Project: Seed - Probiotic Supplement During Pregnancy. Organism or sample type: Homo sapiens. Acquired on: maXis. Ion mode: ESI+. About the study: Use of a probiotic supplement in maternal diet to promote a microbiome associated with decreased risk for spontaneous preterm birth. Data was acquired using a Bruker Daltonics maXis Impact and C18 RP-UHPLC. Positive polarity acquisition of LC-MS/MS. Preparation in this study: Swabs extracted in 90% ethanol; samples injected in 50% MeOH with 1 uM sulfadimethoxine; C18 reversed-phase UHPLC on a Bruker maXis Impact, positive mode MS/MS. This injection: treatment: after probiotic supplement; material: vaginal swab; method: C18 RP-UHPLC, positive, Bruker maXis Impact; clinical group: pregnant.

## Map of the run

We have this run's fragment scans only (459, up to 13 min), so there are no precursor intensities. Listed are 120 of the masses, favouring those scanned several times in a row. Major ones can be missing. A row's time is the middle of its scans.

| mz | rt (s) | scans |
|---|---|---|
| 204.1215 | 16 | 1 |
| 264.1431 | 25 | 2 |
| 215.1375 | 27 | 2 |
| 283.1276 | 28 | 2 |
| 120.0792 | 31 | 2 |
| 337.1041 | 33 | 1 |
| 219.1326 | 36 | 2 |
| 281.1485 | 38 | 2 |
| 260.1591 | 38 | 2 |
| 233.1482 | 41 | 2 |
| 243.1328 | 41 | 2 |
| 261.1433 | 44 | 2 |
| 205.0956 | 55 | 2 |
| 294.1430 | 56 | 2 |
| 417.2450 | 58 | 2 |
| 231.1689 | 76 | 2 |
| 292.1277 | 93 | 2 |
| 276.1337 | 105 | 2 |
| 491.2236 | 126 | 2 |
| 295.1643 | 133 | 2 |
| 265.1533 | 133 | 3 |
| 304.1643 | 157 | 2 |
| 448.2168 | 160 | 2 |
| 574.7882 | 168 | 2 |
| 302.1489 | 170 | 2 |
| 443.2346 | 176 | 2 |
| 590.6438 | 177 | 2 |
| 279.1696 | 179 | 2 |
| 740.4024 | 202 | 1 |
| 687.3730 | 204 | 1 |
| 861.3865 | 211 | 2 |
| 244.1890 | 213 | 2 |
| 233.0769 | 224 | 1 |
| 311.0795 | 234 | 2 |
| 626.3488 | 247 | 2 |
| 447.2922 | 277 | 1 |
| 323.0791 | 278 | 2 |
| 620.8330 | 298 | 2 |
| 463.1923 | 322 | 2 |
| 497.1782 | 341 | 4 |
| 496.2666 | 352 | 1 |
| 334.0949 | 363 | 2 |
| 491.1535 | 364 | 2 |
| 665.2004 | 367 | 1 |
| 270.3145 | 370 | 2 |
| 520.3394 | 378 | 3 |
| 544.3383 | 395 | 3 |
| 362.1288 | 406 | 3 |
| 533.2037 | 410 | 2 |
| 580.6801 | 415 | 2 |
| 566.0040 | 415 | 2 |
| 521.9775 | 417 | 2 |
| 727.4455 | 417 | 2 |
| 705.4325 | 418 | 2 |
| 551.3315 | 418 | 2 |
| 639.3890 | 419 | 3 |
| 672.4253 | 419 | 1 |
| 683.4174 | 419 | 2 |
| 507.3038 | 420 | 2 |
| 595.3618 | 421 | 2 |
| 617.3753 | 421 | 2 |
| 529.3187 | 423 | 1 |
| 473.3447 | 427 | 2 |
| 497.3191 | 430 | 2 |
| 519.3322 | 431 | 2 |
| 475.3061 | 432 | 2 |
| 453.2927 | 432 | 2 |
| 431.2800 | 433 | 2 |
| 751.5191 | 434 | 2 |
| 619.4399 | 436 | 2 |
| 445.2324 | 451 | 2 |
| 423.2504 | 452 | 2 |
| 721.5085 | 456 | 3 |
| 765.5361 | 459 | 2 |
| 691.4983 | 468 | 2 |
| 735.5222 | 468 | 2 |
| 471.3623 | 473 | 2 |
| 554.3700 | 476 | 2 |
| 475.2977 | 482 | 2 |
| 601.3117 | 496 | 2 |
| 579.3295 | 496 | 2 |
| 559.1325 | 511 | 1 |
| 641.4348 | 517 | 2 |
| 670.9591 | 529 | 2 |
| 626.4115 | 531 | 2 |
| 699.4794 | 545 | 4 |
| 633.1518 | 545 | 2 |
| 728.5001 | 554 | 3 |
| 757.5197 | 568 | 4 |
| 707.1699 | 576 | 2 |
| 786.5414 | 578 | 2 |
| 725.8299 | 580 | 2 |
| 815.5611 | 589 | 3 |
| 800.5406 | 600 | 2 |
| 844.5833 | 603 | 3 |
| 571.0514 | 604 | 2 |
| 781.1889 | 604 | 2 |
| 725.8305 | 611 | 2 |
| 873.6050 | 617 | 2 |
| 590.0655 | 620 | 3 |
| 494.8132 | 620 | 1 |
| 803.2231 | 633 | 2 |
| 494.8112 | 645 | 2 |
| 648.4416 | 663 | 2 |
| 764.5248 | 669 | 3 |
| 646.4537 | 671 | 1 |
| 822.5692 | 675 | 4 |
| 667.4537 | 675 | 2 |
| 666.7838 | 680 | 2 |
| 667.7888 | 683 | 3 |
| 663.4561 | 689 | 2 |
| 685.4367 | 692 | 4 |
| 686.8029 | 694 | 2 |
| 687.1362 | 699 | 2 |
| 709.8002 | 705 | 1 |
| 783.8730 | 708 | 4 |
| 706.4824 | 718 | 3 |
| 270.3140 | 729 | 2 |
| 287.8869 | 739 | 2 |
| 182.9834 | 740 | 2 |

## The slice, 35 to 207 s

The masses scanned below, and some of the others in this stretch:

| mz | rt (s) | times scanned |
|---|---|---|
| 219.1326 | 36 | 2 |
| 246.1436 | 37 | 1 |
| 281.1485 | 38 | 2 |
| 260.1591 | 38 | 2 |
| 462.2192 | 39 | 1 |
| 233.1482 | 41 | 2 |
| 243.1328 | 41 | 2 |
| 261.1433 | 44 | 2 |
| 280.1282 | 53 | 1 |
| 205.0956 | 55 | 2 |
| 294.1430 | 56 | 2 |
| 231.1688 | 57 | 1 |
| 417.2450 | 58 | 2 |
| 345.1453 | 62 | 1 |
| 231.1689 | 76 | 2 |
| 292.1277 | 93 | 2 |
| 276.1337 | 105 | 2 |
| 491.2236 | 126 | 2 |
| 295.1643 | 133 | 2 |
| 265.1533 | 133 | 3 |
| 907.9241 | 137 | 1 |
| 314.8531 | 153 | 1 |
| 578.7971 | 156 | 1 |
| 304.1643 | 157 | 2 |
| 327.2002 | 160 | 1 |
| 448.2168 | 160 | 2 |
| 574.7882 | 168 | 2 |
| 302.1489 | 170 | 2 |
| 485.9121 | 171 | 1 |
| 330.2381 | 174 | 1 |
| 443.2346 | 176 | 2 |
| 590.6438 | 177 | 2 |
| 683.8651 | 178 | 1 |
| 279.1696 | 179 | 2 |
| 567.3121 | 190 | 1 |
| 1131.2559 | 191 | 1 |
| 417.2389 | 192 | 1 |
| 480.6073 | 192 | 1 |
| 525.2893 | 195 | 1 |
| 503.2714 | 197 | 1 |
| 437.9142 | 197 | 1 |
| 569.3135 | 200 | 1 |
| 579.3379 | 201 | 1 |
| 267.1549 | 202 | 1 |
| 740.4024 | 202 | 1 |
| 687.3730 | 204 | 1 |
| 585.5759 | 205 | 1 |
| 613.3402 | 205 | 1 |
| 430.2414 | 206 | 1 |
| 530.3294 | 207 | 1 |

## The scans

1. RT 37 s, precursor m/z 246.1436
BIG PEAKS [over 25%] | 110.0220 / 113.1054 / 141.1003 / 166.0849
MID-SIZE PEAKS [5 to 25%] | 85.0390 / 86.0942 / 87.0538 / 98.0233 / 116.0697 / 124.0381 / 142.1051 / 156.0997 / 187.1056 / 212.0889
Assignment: [M+H]+ of C10H19N3O4; a weak lead is Asn-Leu, CC(C)CC(NC(=O)C(N)CC(N)=O)C(=O)O or something close to it.
Annotated peaks:
  85.0390 C3H5N2O+
  86.0942 C5H12N+
  87.0538 C3H7N2O+
  98.0233 C4H4NO2+
  110.0220 C5H4NO2+
  113.1054 C6H13N2+
  116.0697 C5H10NO2+
  124.0381 C6H6NO2+
  141.1003 C7H13N2O+
  156.0997 C8H14NO2+ (C2H6N2O2 lost)
  166.0849 C9H12NO2+
  187.1056 C8H15N2O3+ (C2H5NO lost)

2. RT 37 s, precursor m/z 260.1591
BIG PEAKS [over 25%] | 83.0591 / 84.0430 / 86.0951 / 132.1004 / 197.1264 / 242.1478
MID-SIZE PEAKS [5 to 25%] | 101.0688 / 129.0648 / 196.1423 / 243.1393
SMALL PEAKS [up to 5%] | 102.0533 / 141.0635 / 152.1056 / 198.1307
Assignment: [M+H]+ of C11H21N3O4; a weak lead is Gln-Leu, CC(C)CC(NC(=O)C(N)CCC(N)=O)C(=O)O or something close to it.
Annotated peaks:
  83.0591 C4H7N2+
  84.0430 C4H6NO+
  86.0951 C5H12N+
  101.0688 C4H9N2O+
  102.0533 C4H8NO2+
  129.0648 C5H9N2O2+
  132.1004 C6H14NO2+
  141.0635 C6H9N2O2+
  152.1056 C9H14NO+
  196.1423 C10H18N3O+ (CH2O2 + H2O lost)
  197.1264 C10H17N2O2+ (CH5NO2 lost)
  242.1478 C11H20N3O3+ (H2O lost)

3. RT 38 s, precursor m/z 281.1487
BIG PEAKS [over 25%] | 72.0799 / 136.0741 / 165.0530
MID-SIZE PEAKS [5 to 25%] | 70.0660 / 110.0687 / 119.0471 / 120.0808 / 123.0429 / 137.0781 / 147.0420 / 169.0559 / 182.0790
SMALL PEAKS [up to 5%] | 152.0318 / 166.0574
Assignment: Ion C14H21N2O4+, likely [M+H]+ of C14H20N2O4; structure open. Likely class: Carboxylic acids and derivatives.
Annotated peaks:
  70.0660 C4H8N+
  72.0799 C4H10N+
  119.0471 C8H7O+
  120.0808 C8H10N+
  123.0429 C7H7O2+
  136.0741 C8H10NO+
  147.0420 C9H7O2+
  152.0318 C7H6NO3+
  165.0530 C9H9O3+
  182.0790 C9H12NO3+ (C5H9NO lost)

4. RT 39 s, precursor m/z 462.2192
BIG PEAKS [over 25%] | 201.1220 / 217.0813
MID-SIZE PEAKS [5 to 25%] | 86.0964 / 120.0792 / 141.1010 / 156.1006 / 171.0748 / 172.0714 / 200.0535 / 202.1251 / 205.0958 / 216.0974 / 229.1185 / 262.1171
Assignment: Low-mass fragments fit 86.0964 C5H12N+.

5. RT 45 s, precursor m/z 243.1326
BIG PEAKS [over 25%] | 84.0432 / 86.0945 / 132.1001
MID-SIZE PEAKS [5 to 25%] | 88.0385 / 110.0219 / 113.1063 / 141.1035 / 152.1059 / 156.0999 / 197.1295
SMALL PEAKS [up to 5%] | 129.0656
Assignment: Comes out with scan 2, and together they fit one molecule, C11H21N3O4, as [M+H]+ there and [M+H-NH3]+ here. So this ion is probably C11H19N2O4+.
Annotated peaks:
  84.0432 C4H6NO+
  86.0945 C5H12N+
  88.0385 C3H6NO2+
  110.0219 C5H4NO2+
  113.1063 C6H13N2+
  129.0656 C5H9N2O2+
  132.1001 C6H14NO2+
  152.1059 C9H14NO+ (C2H5NO3 lost)
  156.0999 C8H14NO2+ (C3H5NO2 lost)
Ranked candidates for C11H18N2O4 [M+H]+:
  Pyroglutamylleucine, CC(C)CC(NC(=O)C1CCC(=O)N1)C(=O)O, p=13%
  something else, p=87%

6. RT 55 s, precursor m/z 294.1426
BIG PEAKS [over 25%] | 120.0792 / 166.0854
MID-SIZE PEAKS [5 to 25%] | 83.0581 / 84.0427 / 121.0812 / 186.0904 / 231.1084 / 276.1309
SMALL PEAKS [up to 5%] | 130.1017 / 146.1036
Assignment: [M+H]+ of C14H19N3O4; probably Gln-Phe, NC(=O)CCC(N)C(=O)NC(Cc1ccccc1)C(=O)O or a near isomer.
Annotated peaks:
  83.0581 C4H7N2+
  84.0427 C4H6NO+
  120.0792 C8H10N+
  166.0854 C9H12NO2+
  186.0904 C12H12NO+
  231.1084 C13H15N2O2+ (CH5NO2 lost)
  276.1309 C14H18N3O3+ (H2O lost)

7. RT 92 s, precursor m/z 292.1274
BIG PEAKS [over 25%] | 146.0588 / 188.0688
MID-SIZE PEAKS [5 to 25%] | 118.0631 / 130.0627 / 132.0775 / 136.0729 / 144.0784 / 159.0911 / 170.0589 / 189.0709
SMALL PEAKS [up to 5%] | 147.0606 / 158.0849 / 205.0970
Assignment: [M+H]+ of C14H17N3O4; a weak lead is NC(CO)C(=O)NC(Cc1c[nH]c2ccccc12)C(=O)O or something close to it. Likely class: Carboxylic acids and derivatives.
Annotated peaks:
  118.0631 C8H8N+
  130.0627 C9H8N+
  132.0775 C9H10N+
  136.0729 C8H10NO+
  144.0784 C10H10N+
  146.0588 C9H8NO+
  159.0911 C10H11N2+
  170.0589 C11H8NO+
  188.0688 C11H10NO2+
  205.0970 C11H13N2O2+ (C3H5NO2 lost)

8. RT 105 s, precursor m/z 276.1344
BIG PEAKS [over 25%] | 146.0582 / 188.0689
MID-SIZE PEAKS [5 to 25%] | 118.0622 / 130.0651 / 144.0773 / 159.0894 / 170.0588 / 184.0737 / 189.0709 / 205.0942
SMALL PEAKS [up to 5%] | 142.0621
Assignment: [M+H]+ of C14H17N3O3; probably Alanyl-tryptophan, CC(N)C(=O)NC(Cc1c[nH]c2ccccc12)C(=O)O or a near isomer.
Annotated peaks:
  118.0622 C8H8N+
  130.0651 C9H8N+
  142.0621 C10H8N+
  146.0582 C9H8NO+
  159.0894 C10H11N2+
  170.0588 C11H8NO+
  188.0689 C11H10NO2+ (C3H8N2O lost)
  205.0942 C11H13N2O2+ (C3H5NO lost)

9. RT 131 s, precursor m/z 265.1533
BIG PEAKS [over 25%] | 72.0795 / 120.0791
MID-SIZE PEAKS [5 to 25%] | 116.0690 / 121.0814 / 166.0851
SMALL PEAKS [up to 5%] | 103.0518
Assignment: Ion C14H21N2O3+, likely [M+H]+ of C14H20N2O3; structure open. Likely class: Carboxylic acids and derivatives.
Annotated peaks:
  72.0795 C4H10N+
  103.0518 C8H7+
  116.0690 C5H10NO2+
  120.0791 C8H10N+
  166.0851 C9H12NO2+ (C5H9NO lost)
Ranked candidates for C14H20N2O3 [M+H]+:
  Valylphenylalanine, CC(C)C(N)C(=O)NC(Cc1ccccc1)C(=O)O, p=10%
  something else, p=90%

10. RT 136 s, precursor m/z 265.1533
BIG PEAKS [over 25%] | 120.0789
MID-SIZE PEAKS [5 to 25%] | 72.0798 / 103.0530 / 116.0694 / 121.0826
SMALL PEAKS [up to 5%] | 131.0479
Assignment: Ion C14H21N2O3+, likely [M+H]+ of C14H20N2O3; structure open. Likely class: Carboxylic acids and derivatives.
Annotated peaks:
  72.0798 C4H10N+
  103.0530 C8H7+
  116.0694 C5H10NO2+
  120.0789 C8H10N+
  131.0479 C9H7O+
Ranked candidates for C14H20N2O3 [M+H]+:
  Valylphenylalanine, CC(C)C(N)C(=O)NC(Cc1ccccc1)C(=O)O, p=10%
  something else, p=90%

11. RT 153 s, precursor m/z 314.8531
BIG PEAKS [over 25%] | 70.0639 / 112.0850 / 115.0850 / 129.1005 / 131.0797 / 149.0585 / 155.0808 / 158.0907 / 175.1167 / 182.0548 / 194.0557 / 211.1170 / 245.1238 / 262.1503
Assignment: Low-mass fragments fit 70.0639 C4H8N+. Possible markers: 70.0639 (proline immonium).

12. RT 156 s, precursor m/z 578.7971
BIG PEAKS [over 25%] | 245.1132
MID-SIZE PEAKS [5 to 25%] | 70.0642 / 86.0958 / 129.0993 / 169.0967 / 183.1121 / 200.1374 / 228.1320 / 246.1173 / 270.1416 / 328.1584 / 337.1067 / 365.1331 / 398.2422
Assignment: Low-mass fragments fit 86.0958 C5H12N+, 70.0642 C4H8N+. Possible markers: 86.0958 (leucine or isoleucine immonium).

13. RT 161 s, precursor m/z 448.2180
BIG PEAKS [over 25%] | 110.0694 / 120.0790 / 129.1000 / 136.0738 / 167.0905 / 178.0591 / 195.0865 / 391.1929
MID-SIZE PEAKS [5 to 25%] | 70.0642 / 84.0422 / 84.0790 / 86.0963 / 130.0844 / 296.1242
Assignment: Low-mass fragments fit 86.0963 C5H12N+, 84.0790 C5H10N+, 70.0642 C4H8N+. Possible markers: 84.0790 (lysine or pipecolate immonium).

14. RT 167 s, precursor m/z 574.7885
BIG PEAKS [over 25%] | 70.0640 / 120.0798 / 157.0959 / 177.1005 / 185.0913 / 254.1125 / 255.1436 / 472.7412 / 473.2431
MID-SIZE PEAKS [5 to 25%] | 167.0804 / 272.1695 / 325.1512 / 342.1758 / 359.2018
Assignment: Low-mass fragments fit 70.0640 C4H8N+. Possible markers: 70.0640 (proline immonium).

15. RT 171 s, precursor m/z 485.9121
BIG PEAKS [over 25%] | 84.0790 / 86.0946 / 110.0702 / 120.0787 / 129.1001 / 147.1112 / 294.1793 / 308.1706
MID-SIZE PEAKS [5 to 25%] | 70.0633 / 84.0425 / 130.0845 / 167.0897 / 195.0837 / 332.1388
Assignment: Low-mass fragments fit 86.0946 C5H12N+, 84.0790 C5H10N+, 70.0633 C4H8N+. Possible markers: 86.0946 (leucine or isoleucine immonium), 84.0790 (lysine or pipecolate immonium), 70.0633 (proline immonium).

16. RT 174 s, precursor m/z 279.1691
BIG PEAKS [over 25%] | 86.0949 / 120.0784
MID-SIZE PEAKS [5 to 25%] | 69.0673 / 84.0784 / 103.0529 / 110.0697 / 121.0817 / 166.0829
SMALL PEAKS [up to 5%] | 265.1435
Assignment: [M+H]+ of C15H22N2O3; probably H-Ile-Phe, CCC(C)C(N)C(=O)NC(Cc1ccccc1)C(=O)O or a near isomer.
Annotated peaks:
  69.0673 C5H9+
  84.0784 C5H10N+
  86.0949 C5H12N+
  103.0529 C8H7+
  120.0784 C8H10N+
  166.0829 C9H12NO2+
Ranked candidates for C15H22N2O3 [M+H]+:
  H-Ile-Phe, CCC(C)C(N)C(=O)NC(Cc1ccccc1)C(=O)O, p=35%
  H-Leu-Phe-OH, CC(C)CC(N)C(=O)NC(Cc1ccccc1)C(=O)O, p=22%
  something else, p=43%

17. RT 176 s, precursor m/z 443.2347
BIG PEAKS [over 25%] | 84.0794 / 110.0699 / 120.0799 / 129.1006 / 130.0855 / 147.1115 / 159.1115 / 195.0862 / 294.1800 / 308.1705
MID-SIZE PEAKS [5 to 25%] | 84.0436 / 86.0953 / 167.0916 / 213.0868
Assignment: Tentative formulas, best first: C25H35N2O3S+ 0.13. Low-mass fragments fit 120.0799 C8H10N+, 86.0953 C5H12N+, 84.0794 C5H10N+. Possible markers: 120.0799 (phenylalanine immonium), 86.0953 (leucine or isoleucine immonium), 84.0794 (lysine or pipecolate immonium).

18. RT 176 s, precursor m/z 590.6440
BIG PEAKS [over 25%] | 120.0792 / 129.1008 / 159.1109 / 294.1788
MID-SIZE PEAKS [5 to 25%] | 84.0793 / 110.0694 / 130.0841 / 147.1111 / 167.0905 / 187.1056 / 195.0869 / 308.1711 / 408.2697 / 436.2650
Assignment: Low-mass fragments fit 84.0793 C5H10N+.

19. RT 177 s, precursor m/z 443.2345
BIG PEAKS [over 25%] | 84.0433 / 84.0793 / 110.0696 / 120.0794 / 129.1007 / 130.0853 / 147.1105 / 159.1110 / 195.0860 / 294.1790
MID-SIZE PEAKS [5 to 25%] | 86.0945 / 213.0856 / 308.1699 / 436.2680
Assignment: Low-mass fragments fit 86.0945 C5H12N+, 84.0793 C5H10N+. Possible markers: 86.0945 (leucine or isoleucine immonium), 84.0793 (lysine or pipecolate immonium).

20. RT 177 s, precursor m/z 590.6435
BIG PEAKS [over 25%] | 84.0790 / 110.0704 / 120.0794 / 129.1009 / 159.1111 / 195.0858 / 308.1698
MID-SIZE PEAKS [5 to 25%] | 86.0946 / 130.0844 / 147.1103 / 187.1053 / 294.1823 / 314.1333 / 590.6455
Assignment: Low-mass fragments fit 86.0946 C5H12N+, 84.0790 C5H10N+. Possible markers: 84.0790 (lysine or pipecolate immonium).

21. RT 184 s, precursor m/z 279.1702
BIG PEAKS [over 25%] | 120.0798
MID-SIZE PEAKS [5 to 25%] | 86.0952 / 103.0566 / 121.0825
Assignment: Ion C15H23N2O3+, likely [M+H]+ of C15H22N2O3; structure open. Likely class: Carboxylic acids and derivatives.
Annotated peaks:
  86.0952 C5H12N+
  120.0798 C8H10N+
Ranked candidates for C15H22N2O3 [M+H]+:
  H-Phe-Leu-OH, CC(C)CC(NC(=O)C(N)Cc1ccccc1)C(=O)O, p=13%
  H-Ile-Phe, CCC(C)C(N)C(=O)NC(Cc1ccccc1)C(=O)O, p=4%
  Phenylalanylisoleucine, CCC(C)C(NC(=O)C(N)Cc1ccccc1)C(=O)O, p=4%
  something else, p=79%

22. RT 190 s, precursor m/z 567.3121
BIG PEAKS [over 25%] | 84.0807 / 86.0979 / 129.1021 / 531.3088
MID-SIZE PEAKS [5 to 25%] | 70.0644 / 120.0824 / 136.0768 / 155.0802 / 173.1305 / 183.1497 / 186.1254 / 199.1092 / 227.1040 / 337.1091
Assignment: Low-mass fragments fit 84.0807 C5H10N+, 70.0644 C4H8N+. Possible markers: 84.0807 (lysine or pipecolate immonium).

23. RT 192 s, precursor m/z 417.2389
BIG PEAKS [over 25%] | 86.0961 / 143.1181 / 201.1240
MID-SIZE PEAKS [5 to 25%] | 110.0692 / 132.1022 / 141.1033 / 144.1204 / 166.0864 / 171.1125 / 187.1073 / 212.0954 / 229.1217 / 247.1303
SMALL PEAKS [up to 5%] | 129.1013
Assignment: Ion C18H33N4O7+, likely [M+H]+ of C18H32N4O7; structure open.
Annotated peaks:
  86.0961 C5H12N+
  110.0692 C5H8N3+
  129.1013 C6H13N2O+
  132.1022 C6H14NO2+
  143.1181 C7H15N2O+
  171.1125 C8H15N2O2+
  187.1073 C8H15N2O3+
  201.1240 C14H17O+
  229.1217 C15H17O2+
  247.1303 C15H19O3+

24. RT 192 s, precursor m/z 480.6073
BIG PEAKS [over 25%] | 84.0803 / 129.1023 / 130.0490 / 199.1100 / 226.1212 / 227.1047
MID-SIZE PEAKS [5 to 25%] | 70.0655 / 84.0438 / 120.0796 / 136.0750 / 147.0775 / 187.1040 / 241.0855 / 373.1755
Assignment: Low-mass fragments fit 129.1023 C6H13N2O+, 84.0803 C5H10N+, 70.0655 C4H8N+. Possible markers: 84.0803 (lysine or pipecolate immonium), 70.0655 (proline immonium).

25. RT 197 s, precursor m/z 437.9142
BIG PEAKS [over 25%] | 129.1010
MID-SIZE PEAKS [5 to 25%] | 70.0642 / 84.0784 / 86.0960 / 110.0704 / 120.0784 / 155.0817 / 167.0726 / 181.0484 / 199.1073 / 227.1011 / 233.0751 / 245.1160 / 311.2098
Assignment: Low-mass fragments fit 86.0960 C5H12N+, 84.0784 C5H10N+, 70.0642 C4H8N+. Possible markers: 86.0960 (leucine or isoleucine immonium), 84.0784 (lysine or pipecolate immonium), 70.0642 (proline immonium).

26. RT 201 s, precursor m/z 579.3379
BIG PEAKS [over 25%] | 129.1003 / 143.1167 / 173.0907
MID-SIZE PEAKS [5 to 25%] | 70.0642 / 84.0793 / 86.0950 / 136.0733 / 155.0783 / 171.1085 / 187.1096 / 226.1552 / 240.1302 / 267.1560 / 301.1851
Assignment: Low-mass fragments fit 86.0950 C5H12N+, 84.0793 C5H10N+, 70.0642 C4H8N+. Possible markers: 86.0950 (leucine or isoleucine immonium).

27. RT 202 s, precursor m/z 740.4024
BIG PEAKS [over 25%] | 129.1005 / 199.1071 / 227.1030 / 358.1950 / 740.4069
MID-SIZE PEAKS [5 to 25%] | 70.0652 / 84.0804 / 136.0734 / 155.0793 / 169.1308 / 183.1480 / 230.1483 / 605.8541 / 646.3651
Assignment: Low-mass fragments fit 84.0804 C5H10N+, 70.0652 C4H8N+. Possible markers: 84.0804 (lysine or pipecolate immonium), 70.0652 (proline immonium).

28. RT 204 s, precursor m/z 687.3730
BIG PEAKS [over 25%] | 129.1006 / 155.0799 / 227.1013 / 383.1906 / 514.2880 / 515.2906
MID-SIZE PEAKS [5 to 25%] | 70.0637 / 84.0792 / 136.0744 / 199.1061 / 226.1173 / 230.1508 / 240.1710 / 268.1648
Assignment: Low-mass fragments fit 84.0792 C5H10N+, 70.0637 C4H8N+. Possible markers: 84.0792 (lysine or pipecolate immonium), 70.0637 (proline immonium).

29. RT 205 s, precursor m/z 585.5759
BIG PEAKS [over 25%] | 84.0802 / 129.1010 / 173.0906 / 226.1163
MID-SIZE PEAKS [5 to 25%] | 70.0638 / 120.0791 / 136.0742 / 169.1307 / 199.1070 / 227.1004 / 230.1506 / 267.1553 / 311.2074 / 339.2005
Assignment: Low-mass fragments fit 84.0802 C5H10N+, 70.0638 C4H8N+. Possible markers: 84.0802 (lysine or pipecolate immonium), 70.0638 (proline immonium).

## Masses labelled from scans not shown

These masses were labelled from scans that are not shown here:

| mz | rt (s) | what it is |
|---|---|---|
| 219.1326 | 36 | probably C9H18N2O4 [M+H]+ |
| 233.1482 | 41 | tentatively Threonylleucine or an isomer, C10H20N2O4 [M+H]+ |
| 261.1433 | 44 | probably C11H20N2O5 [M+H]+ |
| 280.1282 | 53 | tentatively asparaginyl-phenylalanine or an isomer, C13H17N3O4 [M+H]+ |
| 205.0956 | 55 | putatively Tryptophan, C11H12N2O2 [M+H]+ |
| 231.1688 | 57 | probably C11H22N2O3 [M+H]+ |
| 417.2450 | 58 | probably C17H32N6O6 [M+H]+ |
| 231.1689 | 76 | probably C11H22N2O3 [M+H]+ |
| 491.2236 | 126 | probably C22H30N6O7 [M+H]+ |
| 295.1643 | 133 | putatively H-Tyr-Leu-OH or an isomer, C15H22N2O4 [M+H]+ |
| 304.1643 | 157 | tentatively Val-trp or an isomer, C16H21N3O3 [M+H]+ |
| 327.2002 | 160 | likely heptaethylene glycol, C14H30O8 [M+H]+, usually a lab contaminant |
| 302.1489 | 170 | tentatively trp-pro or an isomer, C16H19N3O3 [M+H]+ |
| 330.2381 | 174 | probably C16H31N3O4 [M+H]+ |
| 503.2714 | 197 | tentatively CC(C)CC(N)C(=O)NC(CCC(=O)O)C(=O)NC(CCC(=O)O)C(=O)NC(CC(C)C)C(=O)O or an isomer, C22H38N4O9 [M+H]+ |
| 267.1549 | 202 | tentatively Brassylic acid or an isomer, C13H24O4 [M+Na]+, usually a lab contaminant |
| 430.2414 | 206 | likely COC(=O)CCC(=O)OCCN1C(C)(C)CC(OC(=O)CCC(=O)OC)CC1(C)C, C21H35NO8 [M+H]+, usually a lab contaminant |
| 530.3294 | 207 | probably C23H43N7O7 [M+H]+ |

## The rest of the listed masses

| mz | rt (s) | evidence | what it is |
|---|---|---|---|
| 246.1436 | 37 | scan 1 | tentatively Asn-Leu or an isomer, C10H19N3O4 [M+H]+ |
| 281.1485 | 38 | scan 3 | probably C14H20N2O4 [M+H]+ |
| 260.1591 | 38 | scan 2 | tentatively Gln-Leu or an isomer, C11H21N3O4 [M+H]+ |
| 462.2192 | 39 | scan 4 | unknown |
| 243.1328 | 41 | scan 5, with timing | probably [M+H-NH3]+ of the molecule that gives 260.1591 (tentatively Gln-Leu or an isomer) |
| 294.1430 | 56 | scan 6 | likely Gln-Phe or an isomer, C14H19N3O4 [M+H]+ |
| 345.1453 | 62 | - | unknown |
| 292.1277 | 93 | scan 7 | tentatively NC(CO)C(=O)NC(Cc1c[nH]c2ccccc12)C(=O)O or an isomer, C14H17N3O4 [M+H]+ |
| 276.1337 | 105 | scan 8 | likely Alanyl-tryptophan or an isomer, C14H17N3O3 [M+H]+ |
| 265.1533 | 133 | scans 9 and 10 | probably C14H20N2O3 [M+H]+ |
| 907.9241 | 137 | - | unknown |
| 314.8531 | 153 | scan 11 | unknown |
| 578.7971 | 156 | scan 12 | unknown |
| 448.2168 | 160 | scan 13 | unknown |
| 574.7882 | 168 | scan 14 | unknown |
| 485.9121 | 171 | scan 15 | unknown |
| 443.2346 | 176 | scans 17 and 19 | unknown |
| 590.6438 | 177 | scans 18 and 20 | unknown |
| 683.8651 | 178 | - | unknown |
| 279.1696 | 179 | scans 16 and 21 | likely H-Ile-Phe or an isomer, C15H22N2O3 [M+H]+ |
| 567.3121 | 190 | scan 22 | unknown |
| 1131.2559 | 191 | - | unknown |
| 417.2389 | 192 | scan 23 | probably C18H32N4O7 [M+H]+ |
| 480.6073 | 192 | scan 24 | unknown |
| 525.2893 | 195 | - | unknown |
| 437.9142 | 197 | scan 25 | unknown |
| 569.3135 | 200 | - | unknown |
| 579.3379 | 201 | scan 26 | unknown |
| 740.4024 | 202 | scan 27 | unknown |
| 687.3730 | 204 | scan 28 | unknown |
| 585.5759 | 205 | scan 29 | unknown |
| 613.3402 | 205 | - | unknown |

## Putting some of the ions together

- At 38 s, 2 masses probably come from one molecule, tentatively Gln-Leu or an isomer (C11H21N3O4): 260.1591 [M+H]+ and 243.1328 [M+H-NH3]+.